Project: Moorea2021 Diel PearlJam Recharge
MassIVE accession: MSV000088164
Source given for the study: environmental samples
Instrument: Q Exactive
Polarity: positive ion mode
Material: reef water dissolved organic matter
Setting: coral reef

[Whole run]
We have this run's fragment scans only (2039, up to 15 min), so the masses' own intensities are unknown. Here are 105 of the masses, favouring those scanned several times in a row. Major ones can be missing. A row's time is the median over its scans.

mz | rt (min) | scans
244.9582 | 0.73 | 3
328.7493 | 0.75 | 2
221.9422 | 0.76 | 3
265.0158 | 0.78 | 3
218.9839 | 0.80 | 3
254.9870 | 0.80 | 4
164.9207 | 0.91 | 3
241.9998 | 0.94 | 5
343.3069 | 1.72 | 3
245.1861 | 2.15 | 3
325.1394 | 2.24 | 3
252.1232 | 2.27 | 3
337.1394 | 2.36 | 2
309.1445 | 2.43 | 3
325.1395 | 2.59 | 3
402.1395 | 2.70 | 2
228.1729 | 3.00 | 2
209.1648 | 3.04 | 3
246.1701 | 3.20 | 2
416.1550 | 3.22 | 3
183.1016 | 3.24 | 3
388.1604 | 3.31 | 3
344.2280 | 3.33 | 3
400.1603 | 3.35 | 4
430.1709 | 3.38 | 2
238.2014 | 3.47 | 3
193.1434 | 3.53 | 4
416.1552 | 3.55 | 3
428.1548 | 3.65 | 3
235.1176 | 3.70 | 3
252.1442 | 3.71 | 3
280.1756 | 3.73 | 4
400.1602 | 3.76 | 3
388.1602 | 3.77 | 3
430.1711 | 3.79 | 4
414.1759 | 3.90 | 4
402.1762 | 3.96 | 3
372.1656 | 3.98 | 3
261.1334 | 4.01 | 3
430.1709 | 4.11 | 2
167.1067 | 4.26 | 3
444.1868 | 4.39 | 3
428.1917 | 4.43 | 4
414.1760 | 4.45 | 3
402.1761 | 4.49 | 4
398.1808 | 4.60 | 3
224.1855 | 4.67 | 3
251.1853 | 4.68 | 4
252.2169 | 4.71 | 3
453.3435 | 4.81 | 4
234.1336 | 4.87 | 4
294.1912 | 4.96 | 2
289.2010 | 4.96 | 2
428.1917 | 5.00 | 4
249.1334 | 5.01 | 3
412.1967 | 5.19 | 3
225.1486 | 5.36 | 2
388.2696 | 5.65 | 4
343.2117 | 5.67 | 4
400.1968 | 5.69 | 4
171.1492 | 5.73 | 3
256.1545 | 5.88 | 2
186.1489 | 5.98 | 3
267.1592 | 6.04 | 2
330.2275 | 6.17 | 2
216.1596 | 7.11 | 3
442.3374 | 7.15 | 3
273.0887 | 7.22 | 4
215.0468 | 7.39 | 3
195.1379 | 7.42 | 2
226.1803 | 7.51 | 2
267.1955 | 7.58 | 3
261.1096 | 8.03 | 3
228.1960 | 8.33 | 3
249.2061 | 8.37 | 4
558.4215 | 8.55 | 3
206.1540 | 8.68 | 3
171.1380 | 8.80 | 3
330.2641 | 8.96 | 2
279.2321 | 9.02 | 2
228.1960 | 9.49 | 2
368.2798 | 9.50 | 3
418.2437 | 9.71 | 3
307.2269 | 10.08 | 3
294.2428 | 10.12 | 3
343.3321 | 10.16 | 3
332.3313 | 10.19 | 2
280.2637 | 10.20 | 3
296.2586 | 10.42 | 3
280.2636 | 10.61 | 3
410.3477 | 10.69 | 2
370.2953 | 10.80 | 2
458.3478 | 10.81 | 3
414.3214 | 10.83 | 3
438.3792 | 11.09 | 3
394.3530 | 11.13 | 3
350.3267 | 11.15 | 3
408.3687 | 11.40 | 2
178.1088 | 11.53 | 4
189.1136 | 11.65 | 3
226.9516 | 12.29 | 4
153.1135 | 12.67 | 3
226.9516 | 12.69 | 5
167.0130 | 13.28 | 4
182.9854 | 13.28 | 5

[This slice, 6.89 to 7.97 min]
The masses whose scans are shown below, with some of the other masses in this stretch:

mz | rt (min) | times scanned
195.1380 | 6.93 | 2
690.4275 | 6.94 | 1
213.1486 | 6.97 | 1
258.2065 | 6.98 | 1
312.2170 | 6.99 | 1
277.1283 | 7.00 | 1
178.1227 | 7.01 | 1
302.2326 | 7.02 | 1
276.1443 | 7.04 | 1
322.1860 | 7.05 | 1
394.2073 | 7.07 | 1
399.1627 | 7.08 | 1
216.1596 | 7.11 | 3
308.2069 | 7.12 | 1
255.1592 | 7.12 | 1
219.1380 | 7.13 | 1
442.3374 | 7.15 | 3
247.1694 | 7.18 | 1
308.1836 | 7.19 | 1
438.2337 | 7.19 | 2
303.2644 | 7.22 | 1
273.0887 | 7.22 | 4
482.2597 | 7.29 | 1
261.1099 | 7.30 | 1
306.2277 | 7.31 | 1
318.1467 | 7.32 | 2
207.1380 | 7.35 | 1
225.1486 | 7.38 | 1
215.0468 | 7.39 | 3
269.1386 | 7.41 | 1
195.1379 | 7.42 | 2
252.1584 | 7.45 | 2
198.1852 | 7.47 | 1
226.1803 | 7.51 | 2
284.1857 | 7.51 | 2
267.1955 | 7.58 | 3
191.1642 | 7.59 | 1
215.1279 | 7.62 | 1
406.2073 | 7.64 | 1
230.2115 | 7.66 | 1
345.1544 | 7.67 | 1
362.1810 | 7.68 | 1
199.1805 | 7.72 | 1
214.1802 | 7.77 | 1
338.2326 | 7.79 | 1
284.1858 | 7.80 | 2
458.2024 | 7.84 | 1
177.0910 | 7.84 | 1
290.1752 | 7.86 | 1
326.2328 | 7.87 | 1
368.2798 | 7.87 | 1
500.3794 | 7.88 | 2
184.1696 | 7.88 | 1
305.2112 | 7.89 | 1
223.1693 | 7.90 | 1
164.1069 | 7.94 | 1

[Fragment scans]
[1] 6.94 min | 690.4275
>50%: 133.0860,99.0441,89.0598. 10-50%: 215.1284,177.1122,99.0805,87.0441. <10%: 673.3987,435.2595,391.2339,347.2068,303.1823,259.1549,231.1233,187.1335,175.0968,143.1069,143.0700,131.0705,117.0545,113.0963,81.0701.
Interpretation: Ion C31H64NO15+, likely [M+NH4]+ of C31H60O15; structure open. Estimated probability 0.98. Likely class: Organooxygen compounds.
Ranked candidates for C31H60O15 [M+NH4]+:
C#CCOCCOCCOCCOCCOCCOCCOCCOCCOCCOCCOCCOCCOCCOCCO: 0.19
C=CC(=O)OCCOCCOCCOCCOCCOCCOCCOCCOCCOCCOCCOCCOCCOCC: 0.06
none of these: 0.75
Peaks:
215.1284 C11H19O4+
177.1122 C8H17O4+
143.1069 C8H15O2+
143.0700 C7H11O3+
133.0860 C6H13O3+
131.0705 C6H11O3+
99.0805 C6H11O+
99.0441 C5H7O2+
89.0598 C4H9O2+
87.0441 C4H7O2+
81.0701 C6H9+

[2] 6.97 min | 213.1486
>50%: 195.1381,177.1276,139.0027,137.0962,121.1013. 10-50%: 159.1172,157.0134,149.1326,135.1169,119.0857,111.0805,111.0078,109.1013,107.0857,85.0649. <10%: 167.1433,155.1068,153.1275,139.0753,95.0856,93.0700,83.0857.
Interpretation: Ion formula C12H21O3+; adduct and structure open. Estimated probability 1.00.
Peaks:
195.1381 C12H19O2+
177.1276 C12H17O+
167.1433 C11H19O+
159.1172 C12H15+
155.1068 C9H15O2+
153.1275 C10H17O+
149.1326 C11H17+
139.0753 C8H11O2+
137.0962 C9H13O+
135.1169 C10H15+
121.1013 C9H13+
119.0857 C9H11+
111.0805 C7H11O+
109.1013 C8H13+
107.0857 C8H11+
95.0856 C7H11+
93.0700 C7H9+
85.0649 C5H9O+
83.0857 C6H11+

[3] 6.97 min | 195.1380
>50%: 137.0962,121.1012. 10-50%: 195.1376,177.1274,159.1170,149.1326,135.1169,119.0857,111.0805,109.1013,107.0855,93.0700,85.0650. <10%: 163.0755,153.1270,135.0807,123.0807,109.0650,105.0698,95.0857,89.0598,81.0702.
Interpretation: Ion formula C12H19O2+; adduct and structure open. Estimated probability 1.00.
Peaks:
195.1376 C12H19O2+ (precursor)
177.1274 C12H17O+
159.1170 C12H15+
153.1270 C10H17O+
149.1326 C11H17+
137.0962 C9H13O+
135.1169 C10H15+
135.0807 C9H11O+
123.0807 C8H11O+
121.1012 C9H13+
119.0857 C9H11+
111.0805 C7H11O+
109.1013 C8H13+
109.0650 C7H9O+
107.0855 C8H11+
105.0698 C8H9+
95.0857 C7H11+
93.0700 C7H9+
85.0650 C5H9O+
81.0702 C6H9+

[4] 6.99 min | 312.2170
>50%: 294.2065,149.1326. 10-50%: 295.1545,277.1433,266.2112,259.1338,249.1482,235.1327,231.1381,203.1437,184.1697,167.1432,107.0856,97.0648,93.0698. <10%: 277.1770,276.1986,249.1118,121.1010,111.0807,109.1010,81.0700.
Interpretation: Ion formula C17H30NO4+; adduct and structure open. Estimated probability 1.00.
Peaks:
294.2065 C17H28NO3+
266.2112 C16H28NO2+
249.1482 C15H21O3+
235.1327 C14H19O3+
231.1381 C15H19O2+
203.1437 C14H19O+
184.1697 C11H22NO+
167.1432 C11H19O+
149.1326 C11H17+
121.1010 C9H13+
111.0807 C7H11O+
109.1010 C8H13+
107.0856 C8H11+
97.0648 C6H9O+
93.0698 C7H9+
81.0700 C6H9+

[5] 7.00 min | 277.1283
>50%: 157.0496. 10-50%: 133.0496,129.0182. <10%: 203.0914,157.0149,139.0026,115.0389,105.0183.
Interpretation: Triethyl citrate, C12H20O7, [M+H]+, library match (level 2). SMILES CCOC(=O)CC(O)(CC(=O)OCC)C(=O)OCC. Compound class: Organic acids and derivatives > Carboxylic acids and derivatives.
Peaks:
203.0914 C9H15O5+
157.0496 C7H9O4+
133.0496 C5H9O4+
129.0182 C5H5O4+
115.0389 C5H7O3+
105.0183 C3H5O4+

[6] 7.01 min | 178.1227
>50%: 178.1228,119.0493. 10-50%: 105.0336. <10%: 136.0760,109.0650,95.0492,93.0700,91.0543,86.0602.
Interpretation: Ion C11H16NO+, likely [M+H]+ of C11H15NO; structure open. Estimated probability 1.00. Likely class: Benzene and substituted derivatives.
Peaks:
178.1228 C11H16NO+ (precursor)
119.0493 C8H7O+
105.0336 C7H5O+
86.0602 C4H8NO+

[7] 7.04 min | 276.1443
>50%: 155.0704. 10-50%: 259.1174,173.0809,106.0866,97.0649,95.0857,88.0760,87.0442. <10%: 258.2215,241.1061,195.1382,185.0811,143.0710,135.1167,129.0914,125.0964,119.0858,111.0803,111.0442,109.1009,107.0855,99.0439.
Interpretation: Ion formula C12H22NO6+; adduct and structure open. Estimated probability 1.00.
Peaks:
259.1174 C12H19O6+
185.0811 C9H13O4+
173.0809 C8H13O4+
155.0704 C8H11O3+
143.0710 C7H11O3+
135.1167 C10H15+
129.0914 C7H13O2+
125.0964 C8H13O+
119.0858 C9H11+
111.0803 C7H11O+
111.0442 C6H7O2+
109.1009 C8H13+
107.0855 C8H11+
99.0439 C5H7O2+
97.0649 C6H9O+
95.0857 C7H11+
87.0442 C4H7O2+

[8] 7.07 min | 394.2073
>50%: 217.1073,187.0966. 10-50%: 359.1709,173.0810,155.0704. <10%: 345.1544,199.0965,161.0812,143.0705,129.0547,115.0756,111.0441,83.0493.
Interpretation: Ion C17H32NO9+, likely [M+NH4]+ of C17H28O9; structure open. Estimated probability 1.00. Likely class: Carboxylic acids and derivatives.
Ranked candidates for C17H28O9 [M+NH4]+:
COC(=O)CCCCC(=O)OCCOCCOC(=O)CCCCC(=O)O (in silico): 0.14
none of these: 0.86
Peaks:
359.1709 C17H27O8+
217.1073 C10H17O5+
187.0966 C9H15O4+
173.0810 C8H13O4+
155.0704 C8H11O3+
111.0441 C6H7O2+

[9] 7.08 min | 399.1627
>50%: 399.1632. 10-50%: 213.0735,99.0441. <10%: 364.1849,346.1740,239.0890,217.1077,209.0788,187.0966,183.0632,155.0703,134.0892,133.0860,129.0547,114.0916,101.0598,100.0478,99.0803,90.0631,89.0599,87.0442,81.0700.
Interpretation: Appears at about the same time as scan 8, and together they fit one molecule, C17H28O9, as [M+NH4]+ there and [M+Na]+ here. So this ion is probably C17H28NaO9+.
Peaks:
399.1632 C17H28NaO9+ (precursor)
239.0890 C10H16NaO5+
217.1077 C10H17O5+
213.0735 C8H14NaO5+
209.0788 C9H14NaO4+
187.0966 C9H15O4+
183.0632 C7H12NaO4+
155.0703 C8H11O3+
133.0860 C6H13O3+
129.0547 C6H9O3+
101.0598 C5H9O2+
99.0803 C6H11O+
99.0441 C5H7O2+
89.0599 C4H9O2+
87.0442 C4H7O2+
81.0700 C6H9+

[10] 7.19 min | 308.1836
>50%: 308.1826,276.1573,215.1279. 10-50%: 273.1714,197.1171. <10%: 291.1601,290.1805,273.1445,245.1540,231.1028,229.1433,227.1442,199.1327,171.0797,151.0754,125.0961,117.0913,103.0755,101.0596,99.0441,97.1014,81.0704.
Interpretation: Tentative composition C15H27NNaO4+. Another ion of the same compound would help confirm this. Estimated probability 0.90.
Peaks:
308.1826 C15H27NNaO4+ (precursor)
276.1573 C14H23NNaO3+
229.1433 C12H21O4+
215.1279 C11H19O4+
199.1327 C11H19O3+
197.1171 C11H17O3+
171.0797 C12H11O+
151.0754 C9H11O2+
125.0961 C8H13O+
117.0913 C6H13O2+
103.0755 C5H11O2+
101.0596 C5H9O2+
99.0441 C5H7O2+
97.1014 C7H13+
81.0704 C6H9+

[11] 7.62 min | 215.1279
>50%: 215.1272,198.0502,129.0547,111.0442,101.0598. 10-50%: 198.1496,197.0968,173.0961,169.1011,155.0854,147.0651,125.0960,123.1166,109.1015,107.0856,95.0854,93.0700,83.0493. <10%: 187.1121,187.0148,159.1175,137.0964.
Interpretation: Ion C11H19O4+, likely [M+H]+ of C11H18O4; structure open. Estimated probability 0.76.
Peaks:
215.1272 C11H19O4+ (precursor)
147.0651 C6H11O4+
137.0964 C9H13O+
129.0547 C6H9O3+
125.0960 C8H13O+
123.1166 C9H15+
111.0442 C6H7O2+
109.1015 C8H13+
107.0856 C8H11+
101.0598 C5H9O2+
95.0854 C7H11+
93.0700 C7H9+
83.0493 C5H7O+

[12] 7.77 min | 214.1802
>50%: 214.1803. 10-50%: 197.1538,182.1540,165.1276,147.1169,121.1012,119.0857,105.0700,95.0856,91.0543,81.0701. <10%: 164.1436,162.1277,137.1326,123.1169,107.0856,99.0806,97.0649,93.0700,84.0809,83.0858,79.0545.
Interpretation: Ion formula C12H24NO2+; adduct and structure open. Estimated probability 1.00.
Peaks:
214.1803 C12H24NO2+ (precursor)
197.1538 C12H21O2+
182.1540 C11H20NO+
165.1276 C11H17O+
164.1436 C11H18N+
162.1277 C11H16N+
147.1169 C11H15+
137.1326 C10H17+
123.1169 C9H15+
121.1012 C9H13+
119.0857 C9H11+
107.0856 C8H11+
105.0700 C8H9+
99.0806 C6H11O+
97.0649 C6H9O+
95.0856 C7H11+
93.0700 C7H9+
91.0543 C7H7+
84.0809 C5H10N+
83.0858 C6H11+
81.0701 C6H9+
79.0545 C6H7+

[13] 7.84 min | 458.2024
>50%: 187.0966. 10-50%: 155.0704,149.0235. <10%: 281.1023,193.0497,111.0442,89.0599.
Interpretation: Ion C21H32NO10+, likely [M+NH4]+ of C21H28O10; structure open. Estimated probability 0.99. Likely class: Carboxylic acids and derivatives.
Peaks:
193.0497 C10H9O4+
187.0966 C9H15O4+
155.0704 C8H11O3+
149.0235 C8H5O3+
111.0442 C6H7O2+
89.0599 C4H9O2+

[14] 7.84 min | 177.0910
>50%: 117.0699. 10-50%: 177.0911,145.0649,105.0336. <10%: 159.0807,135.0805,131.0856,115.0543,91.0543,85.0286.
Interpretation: Ion formula C11H13O2+; adduct and structure open. Estimated probability 1.00.
Peaks:
177.0911 C11H13O2+ (precursor)
145.0649 C10H9O+
135.0805 C9H11O+
117.0699 C9H9+
105.0336 C7H5O+
91.0543 C7H7+
85.0286 C4H5O2+

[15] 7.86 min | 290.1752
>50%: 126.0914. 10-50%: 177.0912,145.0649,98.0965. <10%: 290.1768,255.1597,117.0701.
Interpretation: Ion formula C17H24NO3+; adduct and structure open. Estimated probability 0.99.
Peaks:
290.1768 C17H24NO3+ (precursor)
177.0912 C11H13O2+
145.0649 C10H9O+
126.0914 C7H12NO+
117.0701 C9H9+
98.0965 C6H12N+

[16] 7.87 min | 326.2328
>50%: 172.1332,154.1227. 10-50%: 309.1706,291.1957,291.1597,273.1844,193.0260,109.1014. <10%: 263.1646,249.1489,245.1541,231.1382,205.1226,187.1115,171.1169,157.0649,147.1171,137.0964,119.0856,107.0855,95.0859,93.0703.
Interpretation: Ion formula C18H32NO4+; adduct and structure open. Estimated probability 1.00.
Peaks:
291.1957 C18H27O3+
273.1844 C18H25O2+
263.1646 C16H23O3+
249.1489 C15H21O3+
245.1541 C16H21O2+
231.1382 C15H19O2+
172.1332 C9H18NO2+
171.1169 C13H15+
157.0649 C11H9O+
154.1227 C9H16NO+
147.1171 C11H15+
137.0964 C9H13O+
119.0856 C9H11+
109.1014 C8H13+
107.0855 C8H11+
95.0859 C7H11+
93.0703 C7H9+

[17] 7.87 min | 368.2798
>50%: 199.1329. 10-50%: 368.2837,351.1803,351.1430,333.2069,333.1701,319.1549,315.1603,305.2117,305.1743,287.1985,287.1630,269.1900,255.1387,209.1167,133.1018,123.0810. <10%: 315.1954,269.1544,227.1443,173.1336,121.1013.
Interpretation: Ion formula C21H38NO4+; adduct and structure open. Estimated probability 0.98.
Peaks:
368.2837 C21H38NO4+ (precursor)
305.2117 C19H29O3+
269.1900 C19H25O+
209.1167 C12H17O3+
199.1329 C11H19O3+
173.1336 C13H17+
133.1018 C10H13+
123.0810 C8H11O+
121.1013 C9H13+

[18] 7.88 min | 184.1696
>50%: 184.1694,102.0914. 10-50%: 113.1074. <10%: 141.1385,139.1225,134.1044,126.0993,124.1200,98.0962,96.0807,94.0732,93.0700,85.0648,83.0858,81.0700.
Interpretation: Ion C11H22NO+, likely [M+H]+ of C11H21NO; structure open. Estimated probability 0.91.
Peaks:
184.1694 C11H22NO+ (precursor)
102.0914 C5H12NO+
98.0962 C6H12N+
96.0807 C6H10N+
83.0858 C6H11+

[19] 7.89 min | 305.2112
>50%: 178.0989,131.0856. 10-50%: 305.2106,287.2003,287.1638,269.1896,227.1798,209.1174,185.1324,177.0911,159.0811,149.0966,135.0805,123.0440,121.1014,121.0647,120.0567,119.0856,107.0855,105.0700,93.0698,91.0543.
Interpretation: Ion formula C19H29O3+; adduct and structure open. Estimated probability 1.00.
Peaks:
305.2106 C19H29O3+ (precursor)
287.2003 C19H27O2+
269.1896 C19H25O+
227.1798 C17H23+
209.1174 C12H17O3+
185.1324 C14H17+
178.0989 C11H14O2+•
177.0911 C11H13O2+
159.0811 C11H11O+
149.0966 C10H13O+
135.0805 C9H11O+
131.0856 C10H11+
123.0440 C7H7O2+
121.1014 C9H13+
121.0647 C8H9O+
120.0567 C8H8O+•
119.0856 C9H11+
107.0855 C8H11+
105.0700 C8H9+
93.0698 C7H9+
91.0543 C7H7+

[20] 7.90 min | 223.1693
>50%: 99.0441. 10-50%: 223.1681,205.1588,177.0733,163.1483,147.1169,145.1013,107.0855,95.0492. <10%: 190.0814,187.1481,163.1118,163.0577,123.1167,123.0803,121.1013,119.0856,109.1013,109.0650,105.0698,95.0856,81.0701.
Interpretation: Ion formula C14H23O2+; adduct and structure open. Estimated probability 1.00.
Peaks:
223.1681 C14H23O2+ (precursor)
205.1588 C14H21O+
187.1481 C14H19+
163.1483 C12H19+
163.1118 C11H15O+
147.1169 C11H15+
145.1013 C11H13+
123.1167 C9H15+
123.0803 C8H11O+
121.1013 C9H13+
119.0856 C9H11+
109.1013 C8H13+
109.0650 C7H9O+
107.0855 C8H11+
105.0698 C8H9+
99.0441 C5H7O2+
95.0856 C7H11+
95.0492 C6H7O+
81.0701 C6H9+

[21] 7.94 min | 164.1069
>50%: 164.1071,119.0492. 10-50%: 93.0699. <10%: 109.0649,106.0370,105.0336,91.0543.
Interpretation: Ion formula C10H14NO+; adduct and structure open. Estimated probability 1.00. Likely class: Benzene and substituted derivatives.
Peaks:
164.1071 C10H14NO+ (precursor)
119.0492 C8H7O+
109.0649 C7H9O+
105.0336 C7H5O+
93.0699 C7H9+

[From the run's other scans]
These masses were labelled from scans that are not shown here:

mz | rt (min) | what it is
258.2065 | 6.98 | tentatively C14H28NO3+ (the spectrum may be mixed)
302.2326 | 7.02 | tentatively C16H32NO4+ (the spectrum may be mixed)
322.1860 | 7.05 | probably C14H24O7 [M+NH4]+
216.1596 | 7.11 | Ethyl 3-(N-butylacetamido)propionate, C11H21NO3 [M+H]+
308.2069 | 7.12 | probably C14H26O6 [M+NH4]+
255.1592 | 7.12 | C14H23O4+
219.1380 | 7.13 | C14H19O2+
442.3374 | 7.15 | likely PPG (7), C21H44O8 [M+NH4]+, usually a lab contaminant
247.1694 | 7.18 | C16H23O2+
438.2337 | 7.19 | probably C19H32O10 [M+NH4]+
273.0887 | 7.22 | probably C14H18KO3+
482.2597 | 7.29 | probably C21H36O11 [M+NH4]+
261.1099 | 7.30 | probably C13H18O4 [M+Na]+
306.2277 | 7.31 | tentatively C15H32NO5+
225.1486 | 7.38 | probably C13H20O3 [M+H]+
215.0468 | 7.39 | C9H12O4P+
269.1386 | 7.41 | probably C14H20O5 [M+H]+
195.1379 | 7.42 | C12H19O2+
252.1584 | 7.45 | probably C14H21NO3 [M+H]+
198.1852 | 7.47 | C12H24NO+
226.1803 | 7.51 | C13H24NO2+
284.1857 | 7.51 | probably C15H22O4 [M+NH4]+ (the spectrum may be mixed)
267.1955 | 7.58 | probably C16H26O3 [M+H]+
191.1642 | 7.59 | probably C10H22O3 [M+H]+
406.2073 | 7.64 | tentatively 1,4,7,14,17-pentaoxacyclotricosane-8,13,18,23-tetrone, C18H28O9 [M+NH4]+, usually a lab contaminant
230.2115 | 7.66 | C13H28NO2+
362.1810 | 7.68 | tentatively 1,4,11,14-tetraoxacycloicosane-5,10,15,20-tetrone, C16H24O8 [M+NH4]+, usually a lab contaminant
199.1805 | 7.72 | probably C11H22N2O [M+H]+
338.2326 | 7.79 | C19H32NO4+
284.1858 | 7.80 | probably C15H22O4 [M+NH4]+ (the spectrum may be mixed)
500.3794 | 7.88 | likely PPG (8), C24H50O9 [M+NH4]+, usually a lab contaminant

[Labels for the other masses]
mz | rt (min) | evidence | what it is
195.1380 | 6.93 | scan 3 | C12H19O2+
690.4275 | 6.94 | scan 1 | probably C31H60O15 [M+NH4]+, in a PEG-type series, so probably a contaminant
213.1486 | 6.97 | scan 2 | C12H21O3+
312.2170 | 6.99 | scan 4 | C17H30NO4+
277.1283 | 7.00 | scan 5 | putatively Triethyl citrate, C12H20O7 [M+H]+, usually a lab contaminant
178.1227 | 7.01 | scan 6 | probably C11H15NO [M+H]+
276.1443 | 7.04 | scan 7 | C12H22NO6+
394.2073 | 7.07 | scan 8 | probably C17H28O9 [M+NH4]+
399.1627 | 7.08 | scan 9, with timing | probably [M+Na]+ of the molecule that gives 394.2073 (C17H28O9)
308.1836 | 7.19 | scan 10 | tentatively C15H27NNaO4+
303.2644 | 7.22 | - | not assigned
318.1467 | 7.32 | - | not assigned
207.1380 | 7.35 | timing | probably [M+H-H2O]+ of the molecule that gives 225.1486 (C13H20O3)
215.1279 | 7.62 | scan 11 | probably C11H18O4 [M+H]+
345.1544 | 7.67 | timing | probably [M+H]+ of the molecule that gives 362.1810 (C16H24O8), usually a lab contaminant
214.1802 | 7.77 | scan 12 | C12H24NO2+
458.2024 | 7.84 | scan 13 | probably C21H28O10 [M+NH4]+
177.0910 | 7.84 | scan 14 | C11H13O2+
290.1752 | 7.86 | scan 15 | C17H24NO3+
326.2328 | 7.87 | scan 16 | C18H32NO4+
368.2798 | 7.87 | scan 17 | C21H38NO4+
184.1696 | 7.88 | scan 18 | probably C11H21NO [M+H]+
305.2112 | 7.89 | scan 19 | C19H29O3+
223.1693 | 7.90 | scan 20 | C14H23O2+
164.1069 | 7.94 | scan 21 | C10H14NO+

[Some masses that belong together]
- At 7.07 min, 2 masses probably come from one molecule, C17H28O9: 394.2073 [M+NH4]+ and 399.1627 [M+Na]+.
- At 7.38 min, 2 masses probably come from one molecule, C13H20O3: 225.1486 [M+H]+ and 207.1380 [M+H-H2O]+.
- At 7.68 min, 2 masses probably come from one molecule, tentatively 1,4,11,14-tetraoxacycloicosane-5,10,15,20-tetrone (C16H24O8), usually a lab contaminant: 362.1810 [M+NH4]+ and 345.1544 [M+H]+.